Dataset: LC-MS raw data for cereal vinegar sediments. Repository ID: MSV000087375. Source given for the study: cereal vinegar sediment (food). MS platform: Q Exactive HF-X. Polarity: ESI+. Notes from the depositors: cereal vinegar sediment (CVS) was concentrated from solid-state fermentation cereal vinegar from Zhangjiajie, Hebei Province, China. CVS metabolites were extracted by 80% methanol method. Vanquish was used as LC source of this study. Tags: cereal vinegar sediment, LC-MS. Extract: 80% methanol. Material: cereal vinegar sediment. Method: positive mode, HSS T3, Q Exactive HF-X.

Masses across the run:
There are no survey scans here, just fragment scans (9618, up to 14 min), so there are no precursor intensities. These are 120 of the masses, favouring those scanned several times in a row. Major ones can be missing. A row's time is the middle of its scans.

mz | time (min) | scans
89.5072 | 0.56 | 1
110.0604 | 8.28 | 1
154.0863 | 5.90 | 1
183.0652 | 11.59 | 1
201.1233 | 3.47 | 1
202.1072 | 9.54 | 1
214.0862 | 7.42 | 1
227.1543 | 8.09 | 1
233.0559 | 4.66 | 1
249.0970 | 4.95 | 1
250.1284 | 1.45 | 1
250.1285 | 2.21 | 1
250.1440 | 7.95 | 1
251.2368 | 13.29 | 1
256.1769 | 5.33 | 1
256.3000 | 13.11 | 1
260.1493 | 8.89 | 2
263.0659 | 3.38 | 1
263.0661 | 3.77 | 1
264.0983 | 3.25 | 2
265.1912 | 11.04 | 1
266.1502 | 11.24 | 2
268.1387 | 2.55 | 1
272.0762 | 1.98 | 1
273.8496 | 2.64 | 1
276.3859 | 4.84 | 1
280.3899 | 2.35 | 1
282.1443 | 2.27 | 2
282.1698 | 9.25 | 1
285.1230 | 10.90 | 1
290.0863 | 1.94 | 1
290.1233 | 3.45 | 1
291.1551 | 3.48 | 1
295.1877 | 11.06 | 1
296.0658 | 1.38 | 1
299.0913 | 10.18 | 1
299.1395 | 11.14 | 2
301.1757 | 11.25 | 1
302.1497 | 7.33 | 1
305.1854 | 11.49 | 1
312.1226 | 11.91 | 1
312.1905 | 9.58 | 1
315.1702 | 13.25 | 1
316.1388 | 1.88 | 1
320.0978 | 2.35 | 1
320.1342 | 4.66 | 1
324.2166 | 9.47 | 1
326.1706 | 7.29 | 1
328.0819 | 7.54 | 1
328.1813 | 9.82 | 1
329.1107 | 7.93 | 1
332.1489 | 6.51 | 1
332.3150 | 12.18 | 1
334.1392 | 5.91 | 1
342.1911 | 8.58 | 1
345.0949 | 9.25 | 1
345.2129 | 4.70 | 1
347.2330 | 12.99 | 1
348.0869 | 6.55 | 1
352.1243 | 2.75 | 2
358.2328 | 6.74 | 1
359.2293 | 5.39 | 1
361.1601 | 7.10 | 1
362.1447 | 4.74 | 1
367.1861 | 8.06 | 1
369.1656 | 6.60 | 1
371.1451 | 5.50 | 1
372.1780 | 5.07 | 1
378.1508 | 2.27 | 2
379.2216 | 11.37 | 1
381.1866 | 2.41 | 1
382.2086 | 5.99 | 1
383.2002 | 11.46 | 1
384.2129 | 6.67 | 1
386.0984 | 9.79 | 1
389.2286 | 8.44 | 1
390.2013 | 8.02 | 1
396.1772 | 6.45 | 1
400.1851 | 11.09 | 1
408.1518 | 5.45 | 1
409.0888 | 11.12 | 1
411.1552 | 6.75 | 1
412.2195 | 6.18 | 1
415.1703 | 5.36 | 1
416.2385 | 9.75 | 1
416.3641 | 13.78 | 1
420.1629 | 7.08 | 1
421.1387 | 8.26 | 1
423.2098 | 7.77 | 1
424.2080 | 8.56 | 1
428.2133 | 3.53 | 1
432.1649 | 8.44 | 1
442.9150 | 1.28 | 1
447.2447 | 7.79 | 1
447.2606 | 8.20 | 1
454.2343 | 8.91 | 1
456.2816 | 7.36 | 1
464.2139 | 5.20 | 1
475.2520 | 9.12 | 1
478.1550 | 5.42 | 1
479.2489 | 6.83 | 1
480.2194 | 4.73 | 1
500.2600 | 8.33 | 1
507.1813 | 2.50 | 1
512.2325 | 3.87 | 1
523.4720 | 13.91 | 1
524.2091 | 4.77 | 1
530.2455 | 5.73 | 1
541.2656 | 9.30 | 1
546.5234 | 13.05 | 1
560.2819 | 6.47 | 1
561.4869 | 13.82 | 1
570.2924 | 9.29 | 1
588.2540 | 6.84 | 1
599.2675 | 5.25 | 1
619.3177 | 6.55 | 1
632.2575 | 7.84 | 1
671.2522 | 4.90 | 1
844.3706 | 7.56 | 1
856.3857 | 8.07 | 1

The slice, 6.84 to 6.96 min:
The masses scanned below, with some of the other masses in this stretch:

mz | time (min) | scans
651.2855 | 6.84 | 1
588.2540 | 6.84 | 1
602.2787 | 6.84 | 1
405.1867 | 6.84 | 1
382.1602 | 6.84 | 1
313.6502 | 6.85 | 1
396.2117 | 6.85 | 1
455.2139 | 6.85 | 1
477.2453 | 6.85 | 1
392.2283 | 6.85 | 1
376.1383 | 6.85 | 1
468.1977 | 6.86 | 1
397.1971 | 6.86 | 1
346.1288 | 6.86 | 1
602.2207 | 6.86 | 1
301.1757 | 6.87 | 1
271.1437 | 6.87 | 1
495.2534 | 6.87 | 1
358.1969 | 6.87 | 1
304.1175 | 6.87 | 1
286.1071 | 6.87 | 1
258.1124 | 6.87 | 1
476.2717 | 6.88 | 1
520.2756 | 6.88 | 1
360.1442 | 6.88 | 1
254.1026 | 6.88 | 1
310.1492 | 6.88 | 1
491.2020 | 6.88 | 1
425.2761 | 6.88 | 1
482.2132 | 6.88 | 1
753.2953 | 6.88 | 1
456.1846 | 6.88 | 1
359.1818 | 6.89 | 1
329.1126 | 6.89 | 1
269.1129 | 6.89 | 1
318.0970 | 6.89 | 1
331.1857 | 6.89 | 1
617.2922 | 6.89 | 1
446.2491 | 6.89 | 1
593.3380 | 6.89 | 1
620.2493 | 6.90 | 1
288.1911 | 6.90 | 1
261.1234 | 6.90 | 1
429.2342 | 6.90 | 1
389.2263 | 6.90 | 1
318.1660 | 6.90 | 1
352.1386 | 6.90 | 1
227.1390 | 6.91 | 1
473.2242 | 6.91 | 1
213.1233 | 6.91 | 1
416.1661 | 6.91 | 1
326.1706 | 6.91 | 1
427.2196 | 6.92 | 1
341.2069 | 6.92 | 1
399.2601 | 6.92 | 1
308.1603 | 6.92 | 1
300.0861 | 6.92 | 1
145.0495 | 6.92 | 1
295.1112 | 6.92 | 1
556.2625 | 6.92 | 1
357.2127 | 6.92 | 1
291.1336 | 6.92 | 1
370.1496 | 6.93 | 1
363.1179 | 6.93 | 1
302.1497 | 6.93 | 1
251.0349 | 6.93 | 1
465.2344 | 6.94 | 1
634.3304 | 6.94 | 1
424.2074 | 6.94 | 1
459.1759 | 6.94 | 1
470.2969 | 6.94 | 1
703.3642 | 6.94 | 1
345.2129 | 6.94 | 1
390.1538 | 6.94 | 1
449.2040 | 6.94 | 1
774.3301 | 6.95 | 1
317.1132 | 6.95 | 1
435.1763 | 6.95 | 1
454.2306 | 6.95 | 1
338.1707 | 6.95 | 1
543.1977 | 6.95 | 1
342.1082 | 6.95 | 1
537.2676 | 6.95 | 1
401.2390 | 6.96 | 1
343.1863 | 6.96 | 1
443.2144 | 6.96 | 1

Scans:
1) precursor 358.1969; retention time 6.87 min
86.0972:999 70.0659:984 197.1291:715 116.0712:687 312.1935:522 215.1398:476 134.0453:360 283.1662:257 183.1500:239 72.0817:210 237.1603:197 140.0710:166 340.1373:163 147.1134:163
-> C16H28N3O6+; most likely C16H27N3O6 as [M+H]+. No structure assigned. (p = 0.98).
Fragment ions:
- 312.1935 = C15H26N3O4+ loss of CH2O2
- 283.1662 = C14H23N2O4+ loss of C2H5NO2
- 237.1603 = C13H21N2O2+
- 215.1398 = C10H19N2O3+
- 197.1291 = C10H17N2O2+
- 183.1500 = C10H19N2O+
- 147.1134 = C6H15N2O2+
- 140.0710 = C7H10NO2+
- 134.0453 = C4H8NO4+
- 116.0712 = C5H10NO2+
- 86.0972 = C5H12N+
- 72.0817 = C4H10N+
- 70.0659 = C4H8N+
Structure candidates for C16H27N3O6 [M+H]+, most likely first:
- Glu-Ile-Pro, CCC(C)C(NC(=O)C(N)CCC(=O)O)C(=O)N1CCCC1C(=O)O, p=0.04
- Ile-Glu-Pro, CCC(C)C(N)C(=O)NC(CCC(=O)O)C(=O)N1CCCC1C(=O)O, p=0.04
- Glu-Leu-Pro, CC(C)CC(NC(=O)C(N)CCC(=O)O)C(=O)N1CCCC1C(=O)O, p=0.04
- Leu-Glu-Pro, CC(C)CC(N)C(=O)NC(CCC(=O)O)C(=O)N1CCCC1C(=O)O, p=0.03
- something else, p=0.85

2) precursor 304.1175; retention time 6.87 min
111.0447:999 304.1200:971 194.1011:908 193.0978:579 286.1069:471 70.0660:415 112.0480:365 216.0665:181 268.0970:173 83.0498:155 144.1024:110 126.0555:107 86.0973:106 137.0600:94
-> Best ion formula, uncertain: C16H18NO5+.

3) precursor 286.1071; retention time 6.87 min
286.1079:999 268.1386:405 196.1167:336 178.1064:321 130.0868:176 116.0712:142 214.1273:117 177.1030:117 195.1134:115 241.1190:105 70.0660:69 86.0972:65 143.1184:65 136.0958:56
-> Best ion formula, uncertain: C16H16NO4+. Another ion of the same compound would help confirm this. Some main peaks are unassigned, so the spectrum may be mixed.

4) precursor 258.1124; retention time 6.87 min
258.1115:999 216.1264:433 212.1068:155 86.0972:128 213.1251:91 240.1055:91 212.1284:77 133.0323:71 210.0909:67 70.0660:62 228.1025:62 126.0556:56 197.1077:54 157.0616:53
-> Neutral losses: CH2O to 228.1025. Low-mass fragments fit 126.0556 C6H8NO2+, 86.0972 C5H12N+, 70.0660 C4H8N+.

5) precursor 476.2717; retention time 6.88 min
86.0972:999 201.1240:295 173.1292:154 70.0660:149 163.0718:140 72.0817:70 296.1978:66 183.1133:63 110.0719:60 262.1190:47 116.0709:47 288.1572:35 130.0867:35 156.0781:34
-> Low-mass fragments fit 173.1292 C8H17N2O2+, 110.0719 C5H8N3+, 86.0972 C5H12N+, 72.0817 C4H10N+, 70.0660 C4H8N+.

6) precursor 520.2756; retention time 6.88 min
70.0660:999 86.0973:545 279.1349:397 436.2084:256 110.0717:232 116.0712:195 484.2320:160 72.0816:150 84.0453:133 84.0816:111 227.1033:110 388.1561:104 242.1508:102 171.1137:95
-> C25H38N5O7+; most likely C25H37N5O7 as [M+H]+. No structure assigned. (p = 0.87).
Fragment ions:
- 484.2320 = C25H32N4O6+•
- 436.2084 = C21H30N3O7+ loss of C4H8N2
- 388.1561 = C22H20N4O3+•
- 279.1349 = C14H19N2O4+
- 242.1508 = C11H20N3O3+
- 227.1033 = C10H15N2O4+
- 171.1137 = C8H15N2O2+
- 116.0712 = C5H10NO2+
- 110.0717 = C5H8N3+
- 86.0973 = C5H12N+
- 84.0816 = C5H10N+
- 84.0453 = C4H6NO+
- 72.0816 = C4H10N+
- 70.0660 = C4H8N+
Structure candidates for C25H37N5O7 [M+H]+, most likely first:
- CC(C)CC(N)C(=O)NC(CCC(N)=O)C(=O)N1CCCC1C(=O)NC(Cc1ccc(O)cc1)C(=O)O (in silico), p=0.17
- something else, p=0.83

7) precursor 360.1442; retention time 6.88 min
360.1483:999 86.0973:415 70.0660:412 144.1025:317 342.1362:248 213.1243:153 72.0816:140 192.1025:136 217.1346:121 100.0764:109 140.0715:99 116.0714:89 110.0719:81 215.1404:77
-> Neutral losses: H2O to 342.1362. Low-mass fragments fit 144.1025 C7H14NO2+, 140.0715 C7H10NO2+, 116.0714 C5H10NO2+, 110.0719 C5H8N3+, 100.0764 C5H10NO+, 86.0973 C5H12N+, 72.0816 C4H10N+, 70.0660 C4H8N+.

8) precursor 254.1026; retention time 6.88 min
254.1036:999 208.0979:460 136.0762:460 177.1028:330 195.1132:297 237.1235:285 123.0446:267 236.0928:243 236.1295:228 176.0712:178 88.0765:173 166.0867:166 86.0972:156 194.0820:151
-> C12H16NO5+; most likely C12H15NO5 as [M+H]+. No structure assigned. (p = 0.83).
Fragment ions:
- 254.1036 = C12H16NO5+ (precursor)
- 236.0928 = C12H14NO4+ loss of H2O
- 208.0979 = C11H14NO3+ loss of CH2O2
- 194.0820 = C10H12NO3+ loss of C2H4O2
- 176.0712 = C10H10NO2+ loss of C2H6O3
- 166.0867 = C9H12NO2+ loss of C3H4O3
- 136.0762 = C8H10NO+
- 123.0446 = C7H7O2+
- 88.0765 = C4H10NO+
- 86.0972 = C5H12N+

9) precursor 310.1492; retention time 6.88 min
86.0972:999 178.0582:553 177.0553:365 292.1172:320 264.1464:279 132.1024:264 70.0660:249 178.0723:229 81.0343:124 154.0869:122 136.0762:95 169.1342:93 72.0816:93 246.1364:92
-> Best ion formula, uncertain: C12H24NO8+. (p = 0.63). Likely class: Carboxylic acids and derivatives.
Fragment ions:
- 264.1464 = C11H22NO6+ loss of CH2O2
- 178.0723 = C6H12NO5+
- 177.0553 = C10H9O3+
- 154.0869 = C8H12NO2+
- 136.0762 = C8H10NO+
- 132.1024 = C6H14NO2+
- 86.0972 = C5H12N+
- 81.0343 = C5H5O+
- 72.0816 = C4H10N+
- 70.0660 = C4H8N+
Structure candidates for C12H23NO8 [M+H]+, most likely first:
- CC(C)CC(NC(=O)C(O)C(O)C(O)C(O)CO)C(=O)O, p=0.29
- 2-(2,3,4,5,6-pentahydroxyhexanoylamino)hexanoic acid, CCCCC(NC(=O)C(O)C(O)C(O)C(O)CO)C(=O)O, p=0.05
- something else, p=0.66

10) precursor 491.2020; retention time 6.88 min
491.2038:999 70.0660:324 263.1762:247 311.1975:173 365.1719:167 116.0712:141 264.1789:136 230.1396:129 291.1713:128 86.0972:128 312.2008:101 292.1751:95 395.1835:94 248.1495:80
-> Low-mass fragments fit 116.0712 C5H10NO2+, 86.0972 C5H12N+, 70.0660 C4H8N+.

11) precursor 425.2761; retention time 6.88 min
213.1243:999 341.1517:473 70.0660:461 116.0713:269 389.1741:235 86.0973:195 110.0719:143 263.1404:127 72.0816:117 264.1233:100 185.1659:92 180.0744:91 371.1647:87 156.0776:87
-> C21H37N4O5+; most likely C21H36N4O5 as [M+H]+. No structure assigned. (p = 0.99). Likely class: Polypeptides.
Fragment ions:
- 263.1404 = C14H19N2O3+
- 213.1243 = C10H17N2O3+
- 185.1659 = C10H21N2O+
- 156.0776 = C6H10N3O2+
- 116.0713 = C5H10NO2+
- 110.0719 = C5H8N3+
- 86.0973 = C5H12N+
- 72.0816 = C4H10N+
- 70.0660 = C4H8N+

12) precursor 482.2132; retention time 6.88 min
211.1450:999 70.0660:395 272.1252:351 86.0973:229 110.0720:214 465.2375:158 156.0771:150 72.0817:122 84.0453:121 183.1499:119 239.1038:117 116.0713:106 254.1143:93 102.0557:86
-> Low-mass fragments fit 156.0771 C6H10N3O2+, 116.0713 C5H10NO2+, 110.0720 C5H8N3+, 102.0557 C4H8NO2+, 86.0973 C5H12N+, 84.0453 C4H6NO+, 72.0817 C4H10N+, 70.0660 C4H8N+. Candidate ion formulas, none certain: C22H32N3O9+, score 0.34.

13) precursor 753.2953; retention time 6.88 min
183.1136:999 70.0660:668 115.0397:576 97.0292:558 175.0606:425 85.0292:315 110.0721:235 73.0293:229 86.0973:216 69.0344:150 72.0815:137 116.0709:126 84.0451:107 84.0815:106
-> Low-mass fragments fit 116.0709 C5H10NO2+, 115.0397 C5H7O3+, 110.0721 C5H8N3+, 97.0292 C5H5O2+, 86.0973 C5H12N+, 85.0292 C4H5O2+, 84.0815 C5H10N+, 84.0451 C4H6NO+, 73.0293 C3H5O2+, 72.0815 C4H10N+, 70.0660 C4H8N+, 69.0344 C4H5O+.

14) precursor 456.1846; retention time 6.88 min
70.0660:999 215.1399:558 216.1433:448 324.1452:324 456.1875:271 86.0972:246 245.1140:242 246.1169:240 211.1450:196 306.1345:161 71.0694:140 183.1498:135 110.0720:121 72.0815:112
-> Neutral losses: C5H8O4 to 324.1452. Low-mass fragments fit 110.0720 C5H8N3+, 86.0972 C5H12N+, 72.0815 C4H10N+, 70.0660 C4H8N+.

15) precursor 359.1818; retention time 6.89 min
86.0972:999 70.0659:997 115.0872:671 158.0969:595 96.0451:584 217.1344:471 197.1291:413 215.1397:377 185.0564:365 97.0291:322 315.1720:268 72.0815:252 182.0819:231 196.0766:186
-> Best ion formula, uncertain: C16H27N2O7+. (p = 0.51).
Fragment ions:
- 217.1344 = C13H17N2O+
- 215.1397 = C10H19N2O3+
- 197.1291 = C10H17N2O2+
- 196.0766 = C13H10NO+
- 185.0564 = C7H9N2O4+
- 182.0819 = C9H12NO3+
- 158.0969 = C11H12N+
- 115.0872 = C5H11N2O+
- 97.0291 = C5H5O2+
- 96.0451 = C5H6NO+
- 86.0972 = C5H12N+
- 72.0815 = C4H10N+
- 70.0659 = C4H8N+

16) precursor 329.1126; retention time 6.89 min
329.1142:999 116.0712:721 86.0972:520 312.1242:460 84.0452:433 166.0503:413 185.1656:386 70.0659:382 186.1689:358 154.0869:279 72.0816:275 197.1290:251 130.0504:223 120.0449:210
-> Low-mass fragments fit 154.0869 C8H12NO2+, 130.0504 C5H8NO3+, 116.0712 C5H10NO2+, 86.0972 C5H12N+, 84.0452 C4H6NO+, 72.0816 C4H10N+, 70.0659 C4H8N+.

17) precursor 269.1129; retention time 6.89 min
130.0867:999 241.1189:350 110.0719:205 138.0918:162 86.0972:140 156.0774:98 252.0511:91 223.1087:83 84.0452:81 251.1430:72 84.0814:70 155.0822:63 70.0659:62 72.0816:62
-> C12H17N2O5+; most likely C12H16N2O5 as [M+H]+. No structure assigned. (p = 0.71).
Fragment ions:
- 241.1189 = C11H17N2O4+ loss of CO
- 223.1087 = C11H15N2O3+ loss of CH2O2
- 155.0822 = C7H11N2O2+
- 138.0918 = C8H12NO+
- 130.0867 = C6H12NO2+
- 86.0972 = C5H12N+
- 84.0814 = C5H10N+
- 84.0452 = C4H6NO+
- 72.0816 = C4H10N+
- 70.0659 = C4H8N+

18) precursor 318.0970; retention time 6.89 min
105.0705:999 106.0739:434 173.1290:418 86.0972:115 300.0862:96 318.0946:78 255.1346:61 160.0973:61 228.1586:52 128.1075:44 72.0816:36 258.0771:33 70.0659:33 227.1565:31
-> Low-mass fragments fit 173.1290 C8H17N2O2+, 160.0973 C7H14NO3+, 105.0705 C8H9+, 86.0972 C5H12N+.

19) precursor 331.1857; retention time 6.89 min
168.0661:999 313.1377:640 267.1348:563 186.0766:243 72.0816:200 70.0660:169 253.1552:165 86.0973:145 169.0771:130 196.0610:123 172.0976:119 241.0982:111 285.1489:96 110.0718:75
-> Low-mass fragments fit 172.0976 C8H14NO3+, 168.0661 C8H10NO3+, 110.0718 C5H8N3+, 86.0973 C5H12N+, 72.0816 C4H10N+, 70.0660 C4H8N+.

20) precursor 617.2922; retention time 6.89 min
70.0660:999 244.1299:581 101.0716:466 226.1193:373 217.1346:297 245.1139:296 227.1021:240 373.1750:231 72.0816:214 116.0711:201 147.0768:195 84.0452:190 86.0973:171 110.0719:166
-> C29H41N6O9+; most likely C29H40N6O9 as [M+H]+. No structure assigned. (p = 0.76).
Fragment ions:
- 245.1139 = C10H17N2O5+
- 244.1299 = C10H18N3O4+
- 227.1021 = C8H13N5O3+•
- 226.1193 = C10H16N3O3+
- 217.1346 = C13H17N2O+
- 147.0768 = C5H11N2O3+
- 116.0711 = C5H10NO2+
- 110.0719 = C5H8N3+
- 101.0716 = C4H9N2O+
- 86.0973 = C5H12N+
- 84.0452 = C4H6NO+
- 72.0816 = C4H10N+
- 70.0660 = C4H8N+

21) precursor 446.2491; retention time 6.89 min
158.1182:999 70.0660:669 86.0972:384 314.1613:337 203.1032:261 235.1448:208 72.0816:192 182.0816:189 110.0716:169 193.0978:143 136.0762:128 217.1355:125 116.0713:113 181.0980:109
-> Low-mass fragments fit 158.1182 C8H16NO2+, 136.0762 C8H10NO+, 116.0713 C5H10NO2+, 110.0716 C5H8N3+, 86.0972 C5H12N+, 72.0816 C4H10N+, 70.0660 C4H8N+. Candidate ion formulas, none certain: C20H36N3O8+, score 0.43.

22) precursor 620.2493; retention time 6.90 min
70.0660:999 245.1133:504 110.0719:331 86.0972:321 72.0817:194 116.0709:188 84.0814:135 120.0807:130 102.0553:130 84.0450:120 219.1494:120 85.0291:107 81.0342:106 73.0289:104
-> Low-mass fragments fit 120.0807 C8H10N+, 116.0709 C5H10NO2+, 110.0719 C5H8N3+, 102.0553 C4H8NO2+, 86.0972 C5H12N+, 85.0291 C4H5O2+, 84.0814 C5H10N+, 84.0450 C4H6NO+, 81.0342 C5H5O+, 73.0289 C3H5O2+, 72.0817 C4H10N+, 70.0660 C4H8N+.

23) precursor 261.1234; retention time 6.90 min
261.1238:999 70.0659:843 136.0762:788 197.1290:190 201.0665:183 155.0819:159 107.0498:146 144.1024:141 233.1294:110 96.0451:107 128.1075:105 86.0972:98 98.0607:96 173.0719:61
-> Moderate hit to cyclo(tyrosyl-prolyl), O=C1C(Cc2ccc(O)cc2)N=C(O)C2CCCN12; C14H16N2O3 as [M+H]+. The formula is firmer than the structure. Class: Carboxylic acids and derivatives.
Fragment ions:
- 261.1238 = C14H17N2O3+ (precursor)
- 233.1294 = C13H17N2O2+ loss of CO
- 155.0819 = C7H11N2O2+
- 136.0762 = C8H10NO+
- 107.0498 = C7H7O+
- 98.0607 = C5H8NO+
- 70.0659 = C4H8N+

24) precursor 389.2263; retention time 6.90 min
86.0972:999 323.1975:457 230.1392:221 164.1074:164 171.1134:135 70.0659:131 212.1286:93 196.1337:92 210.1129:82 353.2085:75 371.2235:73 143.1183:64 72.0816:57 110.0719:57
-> The ion is C18H33N2O7+. (p = 0.94).
Fragment ions:
- 353.2085 = C18H29N2O5+ loss of 2 H2O
- 323.1975 = C17H27N2O4+
- 230.1392 = C11H20NO4+
- 212.1286 = C11H18NO3+
- 210.1129 = C11H16NO3+
- 196.1337 = C11H18NO2+
- 171.1134 = C8H15N2O2+
- 164.1074 = C10H14NO+
- 143.1183 = C7H15N2O+
- 86.0972 = C5H12N+
- 72.0816 = C4H10N+
- 70.0659 = C4H8N+

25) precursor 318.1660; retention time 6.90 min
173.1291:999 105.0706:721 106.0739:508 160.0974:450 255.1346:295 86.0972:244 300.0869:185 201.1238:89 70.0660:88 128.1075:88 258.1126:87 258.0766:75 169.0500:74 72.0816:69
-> Best ion formula, uncertain: C13H24N3O6+. Another ion of the same compound would help confirm this. (p = 0.62).
Fragment ions:
- 255.1346 = C12H19N2O4+ loss of CH5NO2
- 201.1238 = C9H17N2O3+
- 173.1291 = C8H17N2O2+
- 169.0500 = C8H9O4+
- 160.0974 = C7H14NO3+
- 128.1075 = C7H14NO+
- 105.0706 = C8H9+
- 86.0972 = C5H12N+
- 72.0816 = C4H10N+
- 70.0660 = C4H8N+

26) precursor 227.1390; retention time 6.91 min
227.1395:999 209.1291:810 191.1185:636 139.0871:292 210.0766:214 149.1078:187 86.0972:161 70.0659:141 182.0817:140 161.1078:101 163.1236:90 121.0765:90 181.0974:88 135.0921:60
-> The ion is C11H19N2O3+. (p = 1.00).
Fragment ions:
- 227.1395 = C11H19N2O3+ (precursor)
- 209.1291 = C11H17N2O2+ loss of H2O
- 191.1185 = C11H15N2O+ loss of 2 H2O
- 182.0817 = C9H12NO3+ loss of C2H7N
- 181.0974 = C9H13N2O2+ loss of C2H6O
- 163.1236 = C10H15N2+ loss of CH2O2 + H2O
- 161.1078 = C10H13N2+
- 149.1078 = C9H13N2+ loss of C2H6O3
- 139.0871 = C7H11N2O+ loss of C4H8O2
- 135.0921 = C8H11N2+ loss of C3H8O3
- 121.0765 = C7H9N2+
- 86.0972 = C5H12N+
- 70.0659 = C4H8N+

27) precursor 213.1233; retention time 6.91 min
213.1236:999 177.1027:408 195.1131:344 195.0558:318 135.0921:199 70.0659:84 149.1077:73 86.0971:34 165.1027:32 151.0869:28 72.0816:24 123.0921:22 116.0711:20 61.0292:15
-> C10H17N2O3+; most likely C10H16N2O3 as [M+H]+. No structure assigned. (p = 0.96). Likely class: Diazines.
Fragment ions:
- 213.1236 = C10H17N2O3+ (precursor)
- 195.1131 = C10H15N2O2+ loss of H2O
- 177.1027 = C10H13N2O+ loss of 2 H2O
- 165.1027 = C9H13N2O+ loss of CH4O2
- 151.0869 = C8H11N2O+ loss of C2H6O2
- 149.1077 = C9H13N2+ loss of CH2O2 + H2O
- 135.0921 = C8H11N2+ loss of C2H6O3
- 123.0921 = C7H11N2+ loss of C3H6O3
- 116.0711 = C5H10NO2+ loss of C5H7NO
- 86.0971 = C5H12N+
- 72.0816 = C4H10N+
- 70.0659 = C4H8N+
Structure candidates for C10H16N2O3 [M+H]+, most likely first:
- Cc1cnc(C)c(CC(O)C(O)CO)n1 (in silico), p=0.08
- 4-(5,6-dimethylpyrazin-2-yl)butane-1,2,3-triol, Cc1ncc(CC(O)C(O)CO)nc1C, p=0.07
- Cc1cnc(CC(O)C(O)CO)c(C)n1 (in silico), p=0.04
- something else, p=0.81

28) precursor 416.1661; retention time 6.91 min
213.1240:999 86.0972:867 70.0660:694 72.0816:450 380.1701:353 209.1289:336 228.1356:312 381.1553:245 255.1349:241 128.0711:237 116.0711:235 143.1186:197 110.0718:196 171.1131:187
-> Low-mass fragments fit 143.1186 C7H15N2O+, 128.0711 C6H10NO2+, 116.0711 C5H10NO2+, 110.0718 C5H8N3+, 86.0972 C5H12N+, 72.0816 C4H10N+, 70.0660 C4H8N+. Candidate ion formulas, none certain: C17H26N3O9+, score 0.41.

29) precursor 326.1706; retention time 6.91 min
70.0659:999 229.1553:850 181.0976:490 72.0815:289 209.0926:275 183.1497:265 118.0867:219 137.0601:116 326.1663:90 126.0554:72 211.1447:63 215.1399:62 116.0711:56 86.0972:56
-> C15H24N3O5+; most likely C15H23N3O5 as [M+H]+. No structure assigned. (p = 0.72).
Fragment ions:
- 229.1553 = C11H21N2O3+ loss of C4H3NO2
- 215.1399 = C10H19N2O3+
- 211.1447 = C11H19N2O2+
- 209.0926 = C10H13N2O3+
- 183.1497 = C10H19N2O+
- 181.0976 = C9H13N2O2+
- 137.0601 = C8H9O2+
- 126.0554 = C6H8NO2+
- 118.0867 = C5H12NO2+
- 116.0711 = C5H10NO2+
- 86.0972 = C5H12N+
- 72.0815 = C4H10N+
- 70.0659 = C4H8N+
Structure candidates for C15H23N3O5 [M+H]+, most likely first:
- CC(C)C(NC(=O)C1CCCN1C(=O)C1CCC(=O)N1)C(=O)O (in silico), p=0.10
- something else, p=0.90

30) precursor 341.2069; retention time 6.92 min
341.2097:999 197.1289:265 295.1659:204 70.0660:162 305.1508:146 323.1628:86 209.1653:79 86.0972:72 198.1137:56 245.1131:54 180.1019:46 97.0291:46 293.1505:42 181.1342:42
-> Best ion formula, uncertain: C17H29N2O5+. Another ion of the same compound would help confirm this. (p = 0.61).
Fragment ions:
- 341.2097 = C17H29N2O5+ (precursor)
- 295.1659 = C15H23N2O4+ loss of C2H6O
- 293.1505 = C15H21N2O4+
- 209.1653 = C12H21N2O+
- 198.1137 = C10H16NO3+
- 197.1289 = C10H17N2O2+
- 181.1342 = C10H17N2O+
- 180.1019 = C10H14NO2+
- 97.0291 = C5H5O2+
- 86.0972 = C5H12N+
- 70.0660 = C4H8N+

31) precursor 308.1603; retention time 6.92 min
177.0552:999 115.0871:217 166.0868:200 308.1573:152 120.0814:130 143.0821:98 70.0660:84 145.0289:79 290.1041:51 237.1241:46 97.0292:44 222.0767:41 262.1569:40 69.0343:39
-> C15H22N3O4+; most likely C15H21N3O4 as [M+H]+. No structure assigned. (p = 0.96).
Fragment ions:
- 237.1241 = C12H17N2O3+ loss of C3H5NO
- 222.0767 = C11H12NO4+ loss of C4H10N2
- 177.0552 = C10H9O3+
- 166.0868 = C9H12NO2+
- 145.0289 = C9H5O2+
- 143.0821 = C6H11N2O2+
- 120.0814 = C8H10N+
- 115.0871 = C5H11N2O+
- 97.0292 = C5H5O2+
- 70.0660 = C4H8N+

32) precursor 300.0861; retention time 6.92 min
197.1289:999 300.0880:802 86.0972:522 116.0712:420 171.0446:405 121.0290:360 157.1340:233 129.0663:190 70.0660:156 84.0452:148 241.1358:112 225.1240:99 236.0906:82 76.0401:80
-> Neutral losses: C5H7NO3 to 171.0446. Low-mass fragments fit 129.0663 C5H9N2O2+, 116.0712 C5H10NO2+, 86.0972 C5H12N+, 84.0452 C4H6NO+, 76.0401 C2H6NO2+, 70.0660 C4H8N+.

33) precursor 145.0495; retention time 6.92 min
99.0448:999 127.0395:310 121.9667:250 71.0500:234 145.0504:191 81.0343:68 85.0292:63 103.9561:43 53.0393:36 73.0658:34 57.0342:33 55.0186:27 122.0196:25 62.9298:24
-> The ion is C6H9O4+. (p = 1.00).
Fragment ions:
- 145.0504 = C6H9O4+ (precursor)
- 127.0395 = C6H7O3+ loss of H2O
- 99.0448 = C5H7O2+ loss of CH2O2
- 85.0292 = C4H5O2+ loss of C2H4O2
- 81.0343 = C5H5O+ loss of CH2O2 + H2O
- 71.0500 = C4H7O+ loss of C2H2O3

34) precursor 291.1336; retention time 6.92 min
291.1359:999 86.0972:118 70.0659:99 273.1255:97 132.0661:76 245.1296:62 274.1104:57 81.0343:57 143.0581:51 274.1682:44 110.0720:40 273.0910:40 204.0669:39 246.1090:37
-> The ion is C15H19N2O4+. (p = 0.96).
Fragment ions:
- 291.1359 = C15H19N2O4+ (precursor)
- 273.1255 = C15H17N2O3+ loss of H2O
- 245.1296 = C14H17N2O2+ loss of CH2O2
- 204.0669 = C11H10NO3+ loss of C4H9NO
- 132.0661 = C5H10NO3+
- 86.0972 = C5H12N+
- 81.0343 = C5H5O+
- 70.0659 = C4H8N+

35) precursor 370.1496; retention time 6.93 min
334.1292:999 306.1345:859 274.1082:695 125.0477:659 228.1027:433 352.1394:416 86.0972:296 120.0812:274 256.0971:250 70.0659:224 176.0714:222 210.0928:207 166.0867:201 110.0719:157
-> C17H24NO8+; most likely C17H23NO8 as [M+H]+. No structure assigned. (p = 0.97). Likely class: Carboxylic acids and derivatives.
Fragment ions:
- 352.1394 = C17H22NO7+ loss of H2O
- 334.1292 = C17H20NO6+ loss of 2 H2O
- 306.1345 = C16H20NO5+ loss of CH2O2 + H2O
- 274.1082 = C15H16NO4+
- 256.0971 = C15H14NO3+
- 228.1027 = C14H14NO2+
- 210.0928 = C14H12NO+
- 176.0714 = C10H10NO2+
- 166.0867 = C9H12NO2+
- 125.0477 = C6H7NO2+•
- 120.0812 = C8H10N+
- 86.0972 = C5H12N+
- 70.0659 = C4H8N+

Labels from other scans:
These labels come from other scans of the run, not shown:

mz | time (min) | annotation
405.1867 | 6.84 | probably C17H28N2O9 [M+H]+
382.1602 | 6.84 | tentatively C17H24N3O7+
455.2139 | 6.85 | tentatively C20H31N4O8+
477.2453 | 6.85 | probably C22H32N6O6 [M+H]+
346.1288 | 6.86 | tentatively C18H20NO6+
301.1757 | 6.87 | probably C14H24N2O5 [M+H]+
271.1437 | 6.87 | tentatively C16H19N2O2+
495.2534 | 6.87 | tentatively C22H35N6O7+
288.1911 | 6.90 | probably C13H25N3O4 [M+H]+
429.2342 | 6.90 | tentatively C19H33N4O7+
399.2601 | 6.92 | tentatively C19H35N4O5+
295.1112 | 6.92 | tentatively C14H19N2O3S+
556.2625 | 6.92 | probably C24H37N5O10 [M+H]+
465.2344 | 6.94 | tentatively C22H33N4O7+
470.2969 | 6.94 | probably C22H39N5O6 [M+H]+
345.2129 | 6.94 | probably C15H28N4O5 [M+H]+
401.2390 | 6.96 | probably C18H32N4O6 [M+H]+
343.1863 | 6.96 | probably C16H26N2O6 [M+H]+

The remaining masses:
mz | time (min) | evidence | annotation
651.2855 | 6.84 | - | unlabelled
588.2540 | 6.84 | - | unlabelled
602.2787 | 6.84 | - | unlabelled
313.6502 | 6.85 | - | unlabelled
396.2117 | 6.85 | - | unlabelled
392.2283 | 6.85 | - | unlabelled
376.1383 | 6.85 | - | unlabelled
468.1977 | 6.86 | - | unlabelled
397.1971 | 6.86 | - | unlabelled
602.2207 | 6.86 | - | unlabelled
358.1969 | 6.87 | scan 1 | probably C16H27N3O6 [M+H]+
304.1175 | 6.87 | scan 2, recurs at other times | tentatively C16H18NO5+ (perhaps background, or a peak's tail)
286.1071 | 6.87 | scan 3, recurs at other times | tentatively C16H16NO4+ (the spectrum may be mixed) (perhaps background, or a peak's tail)
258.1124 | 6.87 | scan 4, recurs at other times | unlabelled (perhaps background, or a peak's tail)
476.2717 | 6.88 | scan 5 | unlabelled
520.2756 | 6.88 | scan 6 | probably C25H37N5O7 [M+H]+
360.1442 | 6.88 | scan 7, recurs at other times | unlabelled (perhaps background, or a peak's tail)
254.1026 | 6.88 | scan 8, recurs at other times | probably C12H15NO5 [M+H]+ (perhaps background, or a peak's tail)
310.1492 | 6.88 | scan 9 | tentatively C12H24NO8+
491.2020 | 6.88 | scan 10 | unlabelled
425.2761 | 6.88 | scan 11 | probably C21H36N4O5 [M+H]+
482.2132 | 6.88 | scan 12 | unlabelled
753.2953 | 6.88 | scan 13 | unlabelled
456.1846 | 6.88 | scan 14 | unlabelled
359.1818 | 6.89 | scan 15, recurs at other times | tentatively C16H27N2O7+ (perhaps background, or a peak's tail)
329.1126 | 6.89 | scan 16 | unlabelled
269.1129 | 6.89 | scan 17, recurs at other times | probably C12H16N2O5 [M+H]+ (perhaps background, or a peak's tail)
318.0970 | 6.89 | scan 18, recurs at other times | unlabelled (perhaps background, or a peak's tail)
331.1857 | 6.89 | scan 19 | unlabelled
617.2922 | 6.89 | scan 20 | probably C29H40N6O9 [M+H]+
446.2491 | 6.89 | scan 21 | unlabelled
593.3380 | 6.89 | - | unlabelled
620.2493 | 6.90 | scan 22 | unlabelled
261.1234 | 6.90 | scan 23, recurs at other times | tentatively cyclo(tyrosyl-prolyl) or an isomer, C14H16N2O3 [M+H]+ (perhaps background, or a peak's tail)
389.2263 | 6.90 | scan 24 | C18H33N2O7+
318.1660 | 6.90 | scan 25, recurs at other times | tentatively C13H24N3O6+ (perhaps background, or a peak's tail)
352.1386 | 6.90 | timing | probably [M+H-H2O]+ of the molecule that gives 370.1496 (C17H23NO8)
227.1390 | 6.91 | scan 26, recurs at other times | C11H19N2O3+ (perhaps background, or a peak's tail)
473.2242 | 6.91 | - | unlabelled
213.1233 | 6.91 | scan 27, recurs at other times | probably C10H16N2O3 [M+H]+ (perhaps background, or a peak's tail)
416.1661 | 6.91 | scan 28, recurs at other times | unlabelled (perhaps background, or a peak's tail)
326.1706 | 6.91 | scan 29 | probably C15H23N3O5 [M+H]+
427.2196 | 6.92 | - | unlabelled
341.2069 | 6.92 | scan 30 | tentatively C17H29N2O5+
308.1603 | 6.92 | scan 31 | probably C15H21N3O4 [M+H]+
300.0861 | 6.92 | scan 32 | unlabelled
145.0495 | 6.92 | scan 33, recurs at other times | C6H9O4+ (perhaps background, or a peak's tail)
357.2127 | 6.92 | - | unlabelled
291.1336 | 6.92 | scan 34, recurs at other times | C15H19N2O4+ (perhaps background, or a peak's tail)
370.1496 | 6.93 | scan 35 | probably C17H23NO8 [M+H]+
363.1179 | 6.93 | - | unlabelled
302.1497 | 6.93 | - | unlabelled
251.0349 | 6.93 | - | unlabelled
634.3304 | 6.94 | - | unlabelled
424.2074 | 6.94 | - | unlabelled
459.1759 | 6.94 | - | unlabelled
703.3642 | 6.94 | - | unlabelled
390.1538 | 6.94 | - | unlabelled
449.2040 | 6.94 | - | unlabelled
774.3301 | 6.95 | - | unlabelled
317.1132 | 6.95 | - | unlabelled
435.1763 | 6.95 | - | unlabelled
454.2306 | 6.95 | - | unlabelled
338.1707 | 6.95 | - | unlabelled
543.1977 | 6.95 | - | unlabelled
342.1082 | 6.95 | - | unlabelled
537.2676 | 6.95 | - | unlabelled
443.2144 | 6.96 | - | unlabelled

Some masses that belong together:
- At 6.93 min, 2 masses probably come from one molecule, C17H23NO8: 370.1496 [M+H]+ and 352.1386 [M+H-H2O]+.